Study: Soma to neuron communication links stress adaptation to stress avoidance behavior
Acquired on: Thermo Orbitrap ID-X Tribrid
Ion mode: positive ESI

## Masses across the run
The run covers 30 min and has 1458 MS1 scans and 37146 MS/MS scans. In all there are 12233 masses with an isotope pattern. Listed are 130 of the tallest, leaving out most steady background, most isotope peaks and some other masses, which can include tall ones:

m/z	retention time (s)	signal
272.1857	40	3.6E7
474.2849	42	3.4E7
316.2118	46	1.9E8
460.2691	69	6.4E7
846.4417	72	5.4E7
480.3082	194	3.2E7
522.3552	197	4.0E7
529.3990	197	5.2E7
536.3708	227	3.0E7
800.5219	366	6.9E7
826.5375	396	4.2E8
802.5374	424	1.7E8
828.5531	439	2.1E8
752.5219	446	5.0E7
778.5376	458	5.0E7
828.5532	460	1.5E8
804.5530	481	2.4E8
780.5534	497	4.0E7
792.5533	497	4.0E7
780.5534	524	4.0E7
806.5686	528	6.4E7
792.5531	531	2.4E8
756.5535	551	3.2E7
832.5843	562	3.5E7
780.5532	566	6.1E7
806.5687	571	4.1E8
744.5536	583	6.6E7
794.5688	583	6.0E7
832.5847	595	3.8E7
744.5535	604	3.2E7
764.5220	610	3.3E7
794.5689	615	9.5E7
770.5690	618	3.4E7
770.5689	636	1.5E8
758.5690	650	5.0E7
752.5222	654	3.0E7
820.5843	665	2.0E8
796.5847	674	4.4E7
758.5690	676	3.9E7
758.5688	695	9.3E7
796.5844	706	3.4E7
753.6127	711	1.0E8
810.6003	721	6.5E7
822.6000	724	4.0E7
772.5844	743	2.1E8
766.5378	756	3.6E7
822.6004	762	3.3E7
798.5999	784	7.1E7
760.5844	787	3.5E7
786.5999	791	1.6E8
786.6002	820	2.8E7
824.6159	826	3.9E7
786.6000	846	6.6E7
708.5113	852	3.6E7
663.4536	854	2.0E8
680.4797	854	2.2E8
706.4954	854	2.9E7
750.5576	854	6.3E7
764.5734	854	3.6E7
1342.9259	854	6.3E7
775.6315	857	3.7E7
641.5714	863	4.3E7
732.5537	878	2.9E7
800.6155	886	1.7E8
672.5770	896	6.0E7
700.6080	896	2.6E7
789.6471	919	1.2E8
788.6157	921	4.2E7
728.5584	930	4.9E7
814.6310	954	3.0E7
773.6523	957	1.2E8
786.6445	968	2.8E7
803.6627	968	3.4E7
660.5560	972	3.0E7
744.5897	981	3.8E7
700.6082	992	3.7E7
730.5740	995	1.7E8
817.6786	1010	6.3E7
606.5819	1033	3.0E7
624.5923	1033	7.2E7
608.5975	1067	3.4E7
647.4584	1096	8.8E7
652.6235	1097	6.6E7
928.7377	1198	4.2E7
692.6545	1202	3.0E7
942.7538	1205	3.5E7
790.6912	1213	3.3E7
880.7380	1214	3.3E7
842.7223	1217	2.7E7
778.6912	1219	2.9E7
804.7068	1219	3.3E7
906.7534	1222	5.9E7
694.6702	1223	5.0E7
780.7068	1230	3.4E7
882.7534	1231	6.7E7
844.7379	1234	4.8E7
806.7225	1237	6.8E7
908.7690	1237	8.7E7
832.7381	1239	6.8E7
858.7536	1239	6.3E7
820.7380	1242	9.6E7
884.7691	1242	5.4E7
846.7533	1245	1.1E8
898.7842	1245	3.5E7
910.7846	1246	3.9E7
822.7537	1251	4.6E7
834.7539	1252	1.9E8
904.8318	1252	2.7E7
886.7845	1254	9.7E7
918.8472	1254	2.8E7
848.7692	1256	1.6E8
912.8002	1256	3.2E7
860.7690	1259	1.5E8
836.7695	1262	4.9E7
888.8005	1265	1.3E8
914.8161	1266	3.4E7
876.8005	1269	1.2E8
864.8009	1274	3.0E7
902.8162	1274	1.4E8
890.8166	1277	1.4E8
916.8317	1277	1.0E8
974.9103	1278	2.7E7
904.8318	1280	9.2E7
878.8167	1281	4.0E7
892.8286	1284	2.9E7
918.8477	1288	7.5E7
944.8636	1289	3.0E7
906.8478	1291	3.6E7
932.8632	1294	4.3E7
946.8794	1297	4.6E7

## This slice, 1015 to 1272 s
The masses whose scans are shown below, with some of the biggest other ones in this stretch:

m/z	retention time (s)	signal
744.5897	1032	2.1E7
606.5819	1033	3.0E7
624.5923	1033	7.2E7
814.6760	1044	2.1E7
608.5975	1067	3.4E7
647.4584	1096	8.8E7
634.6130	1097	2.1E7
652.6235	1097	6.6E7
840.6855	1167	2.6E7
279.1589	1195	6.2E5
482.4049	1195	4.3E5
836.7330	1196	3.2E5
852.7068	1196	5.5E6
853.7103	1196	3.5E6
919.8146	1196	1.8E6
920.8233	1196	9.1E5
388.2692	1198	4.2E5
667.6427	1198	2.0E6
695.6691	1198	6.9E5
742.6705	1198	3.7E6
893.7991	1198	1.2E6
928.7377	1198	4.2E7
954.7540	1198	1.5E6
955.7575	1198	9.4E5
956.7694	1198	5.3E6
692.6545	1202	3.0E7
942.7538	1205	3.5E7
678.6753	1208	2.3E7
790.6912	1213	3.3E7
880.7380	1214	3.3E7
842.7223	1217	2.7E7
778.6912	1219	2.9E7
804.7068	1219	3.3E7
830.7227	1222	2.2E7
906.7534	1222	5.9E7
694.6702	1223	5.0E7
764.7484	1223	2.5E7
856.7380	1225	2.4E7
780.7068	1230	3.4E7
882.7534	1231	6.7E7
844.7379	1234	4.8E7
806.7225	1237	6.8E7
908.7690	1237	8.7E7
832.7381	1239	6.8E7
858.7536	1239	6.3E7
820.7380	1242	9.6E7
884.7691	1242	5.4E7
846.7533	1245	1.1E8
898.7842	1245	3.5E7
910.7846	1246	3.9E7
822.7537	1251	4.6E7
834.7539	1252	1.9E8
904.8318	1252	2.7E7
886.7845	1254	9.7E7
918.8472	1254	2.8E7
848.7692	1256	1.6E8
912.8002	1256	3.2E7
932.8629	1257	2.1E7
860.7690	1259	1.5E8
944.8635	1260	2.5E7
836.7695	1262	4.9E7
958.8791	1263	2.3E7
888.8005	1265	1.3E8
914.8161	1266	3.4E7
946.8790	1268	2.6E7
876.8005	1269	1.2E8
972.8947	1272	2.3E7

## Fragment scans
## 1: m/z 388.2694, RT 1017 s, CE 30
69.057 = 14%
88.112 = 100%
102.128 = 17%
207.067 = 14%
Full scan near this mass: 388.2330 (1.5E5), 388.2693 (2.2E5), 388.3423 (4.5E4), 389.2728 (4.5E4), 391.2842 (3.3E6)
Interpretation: Tentative composition C20H38NO6+. This ion alone may not settle the call. The spectrum may be mixed.
Annotated peaks:
  102.128 C6H16N+
  88.112 C5H14N+

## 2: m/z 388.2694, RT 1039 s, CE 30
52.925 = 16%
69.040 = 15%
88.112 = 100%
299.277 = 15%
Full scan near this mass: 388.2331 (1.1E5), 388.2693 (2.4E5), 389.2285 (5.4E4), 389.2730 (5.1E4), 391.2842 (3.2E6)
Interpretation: Tentative composition C20H38NO6+. This ion alone may not settle the call.
Annotated peaks:
  88.112 C5H14N+

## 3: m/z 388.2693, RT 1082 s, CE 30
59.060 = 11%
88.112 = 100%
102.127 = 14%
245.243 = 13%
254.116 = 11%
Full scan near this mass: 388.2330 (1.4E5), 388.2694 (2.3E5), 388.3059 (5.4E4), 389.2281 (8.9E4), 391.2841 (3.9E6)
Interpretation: Tentative composition C20H38NO6+. This scan alone may not settle the call. The spectrum may be mixed.
Annotated peaks:
  102.127 C6H16N+
  88.112 C5H14N+

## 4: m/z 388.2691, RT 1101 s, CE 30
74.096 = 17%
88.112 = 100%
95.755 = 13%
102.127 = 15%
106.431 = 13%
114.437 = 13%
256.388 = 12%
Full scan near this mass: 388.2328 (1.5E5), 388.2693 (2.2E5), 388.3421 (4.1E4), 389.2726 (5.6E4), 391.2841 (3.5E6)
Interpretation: Tentative composition C20H38NO6+. This scan alone may not settle the call. The spectrum may be mixed.
Annotated peaks:
  102.127 C6H16N+
  88.112 C5H14N+
  74.096 C4H12N+

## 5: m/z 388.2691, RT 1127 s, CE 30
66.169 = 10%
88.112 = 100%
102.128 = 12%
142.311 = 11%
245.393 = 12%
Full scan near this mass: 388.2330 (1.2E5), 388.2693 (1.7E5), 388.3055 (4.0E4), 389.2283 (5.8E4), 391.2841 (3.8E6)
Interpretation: Tentative composition C20H38NO6+. This scan alone may not settle the call. The spectrum may be mixed.
Annotated peaks:
  102.128 C6H16N+
  88.112 C5H14N+

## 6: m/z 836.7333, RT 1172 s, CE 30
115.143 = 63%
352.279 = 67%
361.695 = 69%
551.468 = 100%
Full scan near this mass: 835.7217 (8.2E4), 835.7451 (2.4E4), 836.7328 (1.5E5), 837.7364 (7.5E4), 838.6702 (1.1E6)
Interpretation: Tentative composition C51H98NO7+. This scan alone may not settle the call.

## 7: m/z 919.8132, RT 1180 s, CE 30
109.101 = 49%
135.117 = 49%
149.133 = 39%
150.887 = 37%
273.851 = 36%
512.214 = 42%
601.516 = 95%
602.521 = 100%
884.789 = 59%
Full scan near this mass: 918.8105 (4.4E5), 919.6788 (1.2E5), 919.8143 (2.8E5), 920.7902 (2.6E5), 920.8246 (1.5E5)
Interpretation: Tentative composition C57H108NO7+. What was isolated is the M+1 isotope of that ion.

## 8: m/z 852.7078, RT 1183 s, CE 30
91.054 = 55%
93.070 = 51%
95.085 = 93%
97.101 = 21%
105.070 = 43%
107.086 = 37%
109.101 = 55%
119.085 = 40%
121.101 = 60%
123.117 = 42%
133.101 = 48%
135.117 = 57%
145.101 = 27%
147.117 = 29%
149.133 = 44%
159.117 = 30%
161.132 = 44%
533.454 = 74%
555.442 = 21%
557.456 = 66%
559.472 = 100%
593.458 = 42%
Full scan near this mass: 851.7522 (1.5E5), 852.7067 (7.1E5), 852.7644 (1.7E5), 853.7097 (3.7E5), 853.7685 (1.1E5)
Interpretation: triacylglycerol; TG 51:7; C54H90O6; [M+NH4]+.
Annotated peaks:
  559.472 C36H63O4+
  557.456 C36H61O4+
  533.454 C34H61O4+
  161.132 C12H17+
  159.117 C12H15+
  149.133 C11H17+
  147.117 C11H15+
  145.101 C11H13+
  135.117 C10H15+
  133.101 C10H13+
  123.117 C9H15+
  121.101 C9H13+
  119.085 C9H11+
  109.101 C8H13+
  107.086 C8H11+
  105.070 C8H9+
  97.101 C7H13+
  95.085 C7H11+
  93.070 C7H9+
  91.054 C7H7+

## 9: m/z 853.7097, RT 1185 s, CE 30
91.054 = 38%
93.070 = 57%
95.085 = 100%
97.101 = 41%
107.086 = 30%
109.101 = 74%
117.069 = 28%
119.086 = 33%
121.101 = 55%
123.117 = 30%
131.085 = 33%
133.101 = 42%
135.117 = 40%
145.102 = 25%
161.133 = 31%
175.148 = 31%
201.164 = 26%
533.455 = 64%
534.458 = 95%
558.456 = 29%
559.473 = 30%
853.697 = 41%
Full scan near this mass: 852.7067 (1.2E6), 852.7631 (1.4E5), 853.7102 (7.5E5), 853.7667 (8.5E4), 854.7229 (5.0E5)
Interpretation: Tentative composition C54H94NO6+. What was isolated is the M+1 isotope of that ion.

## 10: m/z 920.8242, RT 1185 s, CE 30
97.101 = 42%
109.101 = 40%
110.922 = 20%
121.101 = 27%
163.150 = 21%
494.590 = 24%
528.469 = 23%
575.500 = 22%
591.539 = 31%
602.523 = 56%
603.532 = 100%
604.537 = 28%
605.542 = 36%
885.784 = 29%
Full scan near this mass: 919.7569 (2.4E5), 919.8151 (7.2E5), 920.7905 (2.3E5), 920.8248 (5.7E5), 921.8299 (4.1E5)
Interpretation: Neutral losses: H2O + NH3 to 885.784. Low-mass fragments fit 121.101 C9H13+, 109.101 C8H13+, 97.101 C7H13+. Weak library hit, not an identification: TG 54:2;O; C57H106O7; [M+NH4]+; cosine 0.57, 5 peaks.

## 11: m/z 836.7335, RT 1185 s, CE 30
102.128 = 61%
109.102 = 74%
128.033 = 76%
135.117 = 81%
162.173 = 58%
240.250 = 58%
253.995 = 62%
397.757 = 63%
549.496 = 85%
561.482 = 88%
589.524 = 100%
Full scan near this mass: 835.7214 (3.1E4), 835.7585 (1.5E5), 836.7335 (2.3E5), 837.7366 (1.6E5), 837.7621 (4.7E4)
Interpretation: Tentative composition C51H98NO7+. This scan alone may not settle the call.

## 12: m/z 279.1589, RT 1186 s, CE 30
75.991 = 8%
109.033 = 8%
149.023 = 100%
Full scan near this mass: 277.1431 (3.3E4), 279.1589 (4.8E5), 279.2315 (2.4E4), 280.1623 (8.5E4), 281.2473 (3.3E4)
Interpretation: Ion C16H23O4+, likely [M+H]+ of C16H22O4; structure open. Likely class: Benzene and substituted derivatives.
Candidates for C16H22O4 [M+H]+, with the chance of each:
  Dibutyl phthalate, CCCCOC(=O)c1ccccc1C(=O)OCCCC 26%
  Octyl hydrogen phthalate, CCCCCCCCOC(=O)c1ccccc1C(=O)O 4%
  Diisobutyl phthalate, CC(C)COC(=O)c1ccccc1C(=O)OCC(C)C 4%
  something else 66%
Annotated peaks:
  149.023 C8H5O3+ (C8H18O lost)

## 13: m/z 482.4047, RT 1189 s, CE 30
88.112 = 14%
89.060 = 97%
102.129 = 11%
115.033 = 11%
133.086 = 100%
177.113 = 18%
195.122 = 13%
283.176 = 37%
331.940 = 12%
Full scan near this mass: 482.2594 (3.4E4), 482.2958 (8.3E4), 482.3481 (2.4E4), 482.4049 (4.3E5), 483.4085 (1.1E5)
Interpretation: Ion C25H56NO7+, likely [M+NH4]+ of C25H52O7; structure open. Likely class: Organooxygen compounds.
Candidates for C25H52O7 [M+NH4]+, with the chance of each:
  CCCCCCCCCCCCCOCCOCCOCCOCCOCCOCCO 28%
  CCCCCCCCCCCC(C)OCCOCCOCCOCCOCCOCCO (in silico) 6%
  something else 66%
Annotated peaks:
  195.122 C8H19O5+

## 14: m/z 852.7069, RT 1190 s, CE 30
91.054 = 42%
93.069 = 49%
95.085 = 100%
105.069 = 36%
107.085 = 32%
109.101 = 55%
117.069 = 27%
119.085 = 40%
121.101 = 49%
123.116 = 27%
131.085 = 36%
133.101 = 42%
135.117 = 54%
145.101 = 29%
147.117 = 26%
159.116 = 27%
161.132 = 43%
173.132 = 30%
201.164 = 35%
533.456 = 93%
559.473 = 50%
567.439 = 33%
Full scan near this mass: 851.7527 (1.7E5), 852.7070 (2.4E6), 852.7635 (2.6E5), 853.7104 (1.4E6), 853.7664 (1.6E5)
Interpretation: The ion is C54H94NO6+. Likely class: Glycerolipids.
Annotated peaks:
  567.439 C37H59O4+
  559.473 C39H61NO+•
  533.456 C34H61O4+
  201.164 C15H21+
  173.132 C13H17+
  161.132 C12H17+
  159.116 C12H15+
  147.117 C11H15+
  145.101 C11H13+
  135.117 C10H15+
  133.101 C10H13+
  131.085 C10H11+
  123.116 C9H15+
  121.101 C9H13+
  119.085 C9H11+
  117.069 C9H9+
  109.101 C8H13+
  107.085 C8H11+
  105.069 C8H9+
  95.085 C7H11+
  93.069 C7H9+
  91.054 C7H7+

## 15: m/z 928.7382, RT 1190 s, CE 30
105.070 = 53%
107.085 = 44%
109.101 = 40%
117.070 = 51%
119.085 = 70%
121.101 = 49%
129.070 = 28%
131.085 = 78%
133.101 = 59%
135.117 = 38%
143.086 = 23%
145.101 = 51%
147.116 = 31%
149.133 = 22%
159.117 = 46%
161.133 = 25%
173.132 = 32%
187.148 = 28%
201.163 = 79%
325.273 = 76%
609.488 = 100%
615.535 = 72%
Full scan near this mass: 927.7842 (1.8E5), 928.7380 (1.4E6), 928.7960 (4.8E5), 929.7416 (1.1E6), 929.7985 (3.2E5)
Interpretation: Level 3: TG 57:11 | C60H94O6 | [M+NH4]+. Sum composition; the individual chains are not resolved.
Annotated peaks:
  615.535 C40H71O4+
  609.488 C40H65O4+
  325.273 C20H37O3+
  201.163 C15H21+
  187.148 C14H19+
  173.132 C13H17+
  161.133 C12H17+
  159.117 C12H15+
  149.133 C11H17+
  147.116 C11H15+
  145.101 C11H13+
  143.086 C11H11+
  135.117 C10H15+
  133.101 C10H13+
  131.085 C10H11+
  129.070 C10H9+
  121.101 C9H13+
  119.085 C9H11+
  117.070 C9H9+
  109.101 C8H13+
  107.085 C8H11+
  105.070 C8H9+

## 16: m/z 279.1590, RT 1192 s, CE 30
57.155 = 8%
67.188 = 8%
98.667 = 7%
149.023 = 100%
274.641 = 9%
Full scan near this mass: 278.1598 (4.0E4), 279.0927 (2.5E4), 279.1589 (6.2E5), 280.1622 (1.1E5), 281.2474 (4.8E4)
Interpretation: The ion is C16H23O4+. Likely class: Benzene and substituted derivatives. This scan alone may not settle the call.
Candidates for C16H22O4 [M+H]+, with the chance of each:
  Dibutyl phthalate, CCCCOC(=O)c1ccccc1C(=O)OCCCC 23%
  Diisobutyl phthalate, CC(C)COC(=O)c1ccccc1C(=O)OCC(C)C 16%
  Octyl hydrogen phthalate, CCCCCCCCOC(=O)c1ccccc1C(=O)O 3%
  something else 58%
Annotated peaks:
  149.023 C8H5O3+ (C8H18O lost)

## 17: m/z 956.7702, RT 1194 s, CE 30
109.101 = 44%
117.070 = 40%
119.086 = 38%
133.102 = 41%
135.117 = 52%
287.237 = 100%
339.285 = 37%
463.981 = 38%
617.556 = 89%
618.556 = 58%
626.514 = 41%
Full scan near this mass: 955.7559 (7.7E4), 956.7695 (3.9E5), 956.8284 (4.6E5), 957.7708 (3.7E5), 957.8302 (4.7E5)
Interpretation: Tentative composition C62H102NO6+. The spectrum may be mixed.
Annotated peaks:
  626.514 C40H68NO4+
  618.556 C40H74O4+•
  135.117 C10H15+
  133.102 C10H13+
  119.086 C9H11+
  117.070 C9H9+
  109.101 C8H13+

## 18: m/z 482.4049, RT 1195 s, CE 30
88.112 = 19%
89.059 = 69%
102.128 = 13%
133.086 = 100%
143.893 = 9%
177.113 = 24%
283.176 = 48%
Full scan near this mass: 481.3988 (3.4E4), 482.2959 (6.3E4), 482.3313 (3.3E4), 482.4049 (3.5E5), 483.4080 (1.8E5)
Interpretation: Ion C25H56NO7+, likely [M+NH4]+ of C25H52O7; structure open. Likely class: Organooxygen compounds.
Candidates for C25H52O7 [M+NH4]+, with the chance of each:
  CCCCCCCCCCCCCOCCOCCOCCOCCOCCOCCO 28%
  CCCCCCCCCCCC(C)OCCOCCOCCOCCOCCOCCO (in silico) 6%
  something else 66%

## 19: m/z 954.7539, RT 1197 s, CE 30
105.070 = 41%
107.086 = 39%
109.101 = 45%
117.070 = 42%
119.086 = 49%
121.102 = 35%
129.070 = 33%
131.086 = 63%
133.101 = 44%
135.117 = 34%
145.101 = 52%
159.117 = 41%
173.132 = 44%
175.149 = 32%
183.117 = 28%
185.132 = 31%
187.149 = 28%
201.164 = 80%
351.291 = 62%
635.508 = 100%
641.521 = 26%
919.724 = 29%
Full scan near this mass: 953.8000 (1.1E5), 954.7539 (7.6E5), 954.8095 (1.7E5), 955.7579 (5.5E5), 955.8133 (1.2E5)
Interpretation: The ion is C62H100NO6+. Likely class: Glycerolipids.
Annotated peaks:
  351.291 C25H37N+•
  201.164 C15H21+
  185.132 C14H17+
  183.117 C14H15+
  173.132 C13H17+
  159.117 C12H15+
  145.101 C11H13+
  135.117 C10H15+
  133.101 C10H13+
  131.086 C10H11+
  129.070 C10H9+
  121.102 C9H13+
  119.086 C9H11+
  117.070 C9H9+
  109.101 C8H13+
  107.086 C8H11+
  105.070 C8H9+

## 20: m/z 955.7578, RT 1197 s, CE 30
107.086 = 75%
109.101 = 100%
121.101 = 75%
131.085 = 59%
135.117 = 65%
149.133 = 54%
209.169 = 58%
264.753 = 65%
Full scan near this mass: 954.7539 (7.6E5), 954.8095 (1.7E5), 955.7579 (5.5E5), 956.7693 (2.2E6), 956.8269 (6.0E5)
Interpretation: Tentative composition C62H100NO6+.

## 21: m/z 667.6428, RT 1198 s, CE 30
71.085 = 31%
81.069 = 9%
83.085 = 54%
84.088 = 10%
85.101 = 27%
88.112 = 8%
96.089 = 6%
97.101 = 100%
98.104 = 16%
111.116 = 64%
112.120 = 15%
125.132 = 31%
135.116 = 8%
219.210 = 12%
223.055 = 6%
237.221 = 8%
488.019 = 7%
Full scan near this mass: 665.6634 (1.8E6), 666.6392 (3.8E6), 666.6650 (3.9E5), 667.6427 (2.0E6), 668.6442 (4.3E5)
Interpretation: Ion C42H84NO4+, likely [M+NH4]+ of C42H80O4; structure open. What was isolated is the M+1 isotope of that ion.

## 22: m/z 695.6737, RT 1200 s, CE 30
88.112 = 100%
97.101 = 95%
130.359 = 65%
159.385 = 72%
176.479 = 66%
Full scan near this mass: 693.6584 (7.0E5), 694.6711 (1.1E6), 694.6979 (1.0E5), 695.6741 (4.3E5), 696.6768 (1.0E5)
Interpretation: Tentative composition C44H88NO4+. What was isolated is the M+1 isotope of that ion.

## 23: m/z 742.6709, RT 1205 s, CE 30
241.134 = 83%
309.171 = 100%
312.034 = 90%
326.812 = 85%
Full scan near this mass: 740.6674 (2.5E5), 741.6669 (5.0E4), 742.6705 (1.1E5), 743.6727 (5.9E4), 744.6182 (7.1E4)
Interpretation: Tentative composition C48H88NO4+. This scan alone may not settle the call. Some main peaks are unassigned, so the spectrum may be mixed.

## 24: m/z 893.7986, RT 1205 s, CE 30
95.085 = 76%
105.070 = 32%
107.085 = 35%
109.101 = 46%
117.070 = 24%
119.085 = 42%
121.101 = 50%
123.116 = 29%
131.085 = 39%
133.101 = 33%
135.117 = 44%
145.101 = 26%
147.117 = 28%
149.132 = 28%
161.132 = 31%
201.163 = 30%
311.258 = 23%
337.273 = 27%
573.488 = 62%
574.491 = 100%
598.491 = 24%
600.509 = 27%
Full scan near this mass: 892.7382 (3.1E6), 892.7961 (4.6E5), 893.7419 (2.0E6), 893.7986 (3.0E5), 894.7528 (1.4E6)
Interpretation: Tentative composition C55H106NO7+. What was isolated is the M+1 isotope of that ion. The spectrum may be mixed.

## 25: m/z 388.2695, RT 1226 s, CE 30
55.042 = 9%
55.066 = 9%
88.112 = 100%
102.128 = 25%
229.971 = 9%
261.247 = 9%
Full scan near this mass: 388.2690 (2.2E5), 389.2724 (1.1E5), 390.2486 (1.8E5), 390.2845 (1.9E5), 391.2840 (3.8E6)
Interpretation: Low-mass fragments fit 102.128 C6H16N+, 88.112 C5H14N+.

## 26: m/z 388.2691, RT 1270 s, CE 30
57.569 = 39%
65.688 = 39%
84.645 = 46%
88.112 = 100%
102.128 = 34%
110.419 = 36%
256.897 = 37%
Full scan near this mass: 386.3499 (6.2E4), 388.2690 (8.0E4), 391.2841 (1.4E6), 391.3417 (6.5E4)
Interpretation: Tentative composition C20H38NO6+. This scan alone may not settle the call. Some main peaks are unassigned, so the spectrum may be mixed.

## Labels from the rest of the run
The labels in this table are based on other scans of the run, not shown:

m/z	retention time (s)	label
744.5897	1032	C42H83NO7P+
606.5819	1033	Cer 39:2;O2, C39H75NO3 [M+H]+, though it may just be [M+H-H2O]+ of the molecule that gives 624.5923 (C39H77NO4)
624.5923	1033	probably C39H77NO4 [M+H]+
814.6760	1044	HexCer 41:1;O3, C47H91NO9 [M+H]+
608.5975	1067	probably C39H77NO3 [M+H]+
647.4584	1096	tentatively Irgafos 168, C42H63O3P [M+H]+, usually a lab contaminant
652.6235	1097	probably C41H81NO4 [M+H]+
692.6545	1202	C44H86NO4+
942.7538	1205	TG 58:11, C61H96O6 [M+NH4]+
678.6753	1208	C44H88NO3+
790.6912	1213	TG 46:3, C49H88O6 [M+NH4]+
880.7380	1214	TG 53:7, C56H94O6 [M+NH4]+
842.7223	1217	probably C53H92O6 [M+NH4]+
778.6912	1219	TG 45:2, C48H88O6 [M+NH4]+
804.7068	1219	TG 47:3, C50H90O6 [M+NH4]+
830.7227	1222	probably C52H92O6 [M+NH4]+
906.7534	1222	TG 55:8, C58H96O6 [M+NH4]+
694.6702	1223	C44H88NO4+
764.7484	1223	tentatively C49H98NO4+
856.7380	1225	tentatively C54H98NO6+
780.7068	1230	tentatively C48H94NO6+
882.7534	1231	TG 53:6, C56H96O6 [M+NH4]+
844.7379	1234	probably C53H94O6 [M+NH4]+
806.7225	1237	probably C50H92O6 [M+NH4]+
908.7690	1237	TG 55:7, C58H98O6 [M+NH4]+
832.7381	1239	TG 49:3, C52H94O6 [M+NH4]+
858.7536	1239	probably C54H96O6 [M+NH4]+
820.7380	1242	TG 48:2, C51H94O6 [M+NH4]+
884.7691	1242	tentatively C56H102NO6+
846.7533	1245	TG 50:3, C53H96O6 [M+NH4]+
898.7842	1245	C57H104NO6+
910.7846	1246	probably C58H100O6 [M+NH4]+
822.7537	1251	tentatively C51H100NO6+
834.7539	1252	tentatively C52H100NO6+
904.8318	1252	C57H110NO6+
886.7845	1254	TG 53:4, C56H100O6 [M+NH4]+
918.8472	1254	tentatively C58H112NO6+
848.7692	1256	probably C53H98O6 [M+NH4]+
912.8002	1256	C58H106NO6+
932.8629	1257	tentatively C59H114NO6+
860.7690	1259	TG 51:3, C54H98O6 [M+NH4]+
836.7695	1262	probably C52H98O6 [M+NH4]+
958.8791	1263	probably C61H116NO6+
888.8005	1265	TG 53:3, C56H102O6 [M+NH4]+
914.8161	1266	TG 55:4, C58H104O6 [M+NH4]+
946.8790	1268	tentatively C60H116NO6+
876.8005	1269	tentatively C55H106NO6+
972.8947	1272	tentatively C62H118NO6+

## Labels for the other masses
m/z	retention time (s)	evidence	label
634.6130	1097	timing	probably [M+H-H2O]+ of the molecule that gives 652.6235 (C41H81NO4)
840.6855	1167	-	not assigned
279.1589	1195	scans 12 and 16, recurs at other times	probably C16H22O4 [M+H]+ (perhaps background, or a peak's tail)
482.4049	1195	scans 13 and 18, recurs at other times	probably C25H52O7 [M+NH4]+ (perhaps background, or a peak's tail)
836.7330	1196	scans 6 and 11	tentatively C51H98NO7+
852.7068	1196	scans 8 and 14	TG 51:7, C54H90O6 [M+NH4]+
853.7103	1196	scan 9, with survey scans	probably an isotope peak of 852.7068
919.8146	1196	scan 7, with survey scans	probably an isotope peak of 918.8112
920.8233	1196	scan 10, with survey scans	probably an isotope peak of 918.8112
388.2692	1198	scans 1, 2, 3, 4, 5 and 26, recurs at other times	tentatively C20H38NO6+ (the spectrum may be mixed) (perhaps background, or a peak's tail)
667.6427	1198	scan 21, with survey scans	probably an isotope peak of 666.6393
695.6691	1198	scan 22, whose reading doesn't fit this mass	not assigned
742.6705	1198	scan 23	tentatively C48H88NO4+ (the spectrum may be mixed)
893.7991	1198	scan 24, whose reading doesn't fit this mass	not assigned
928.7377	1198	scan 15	TG 57:11, C60H94O6 [M+NH4]+
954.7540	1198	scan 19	C62H100NO6+
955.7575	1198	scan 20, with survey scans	probably an isotope peak of 954.7540
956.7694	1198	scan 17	tentatively C62H102NO6+ (the spectrum may be mixed)
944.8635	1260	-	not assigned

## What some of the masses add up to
- At 1097 s, 2 masses probably come from one molecule, C41H81NO4: 652.6235 [M+H]+ and 634.6130 [M+H-H2O]+.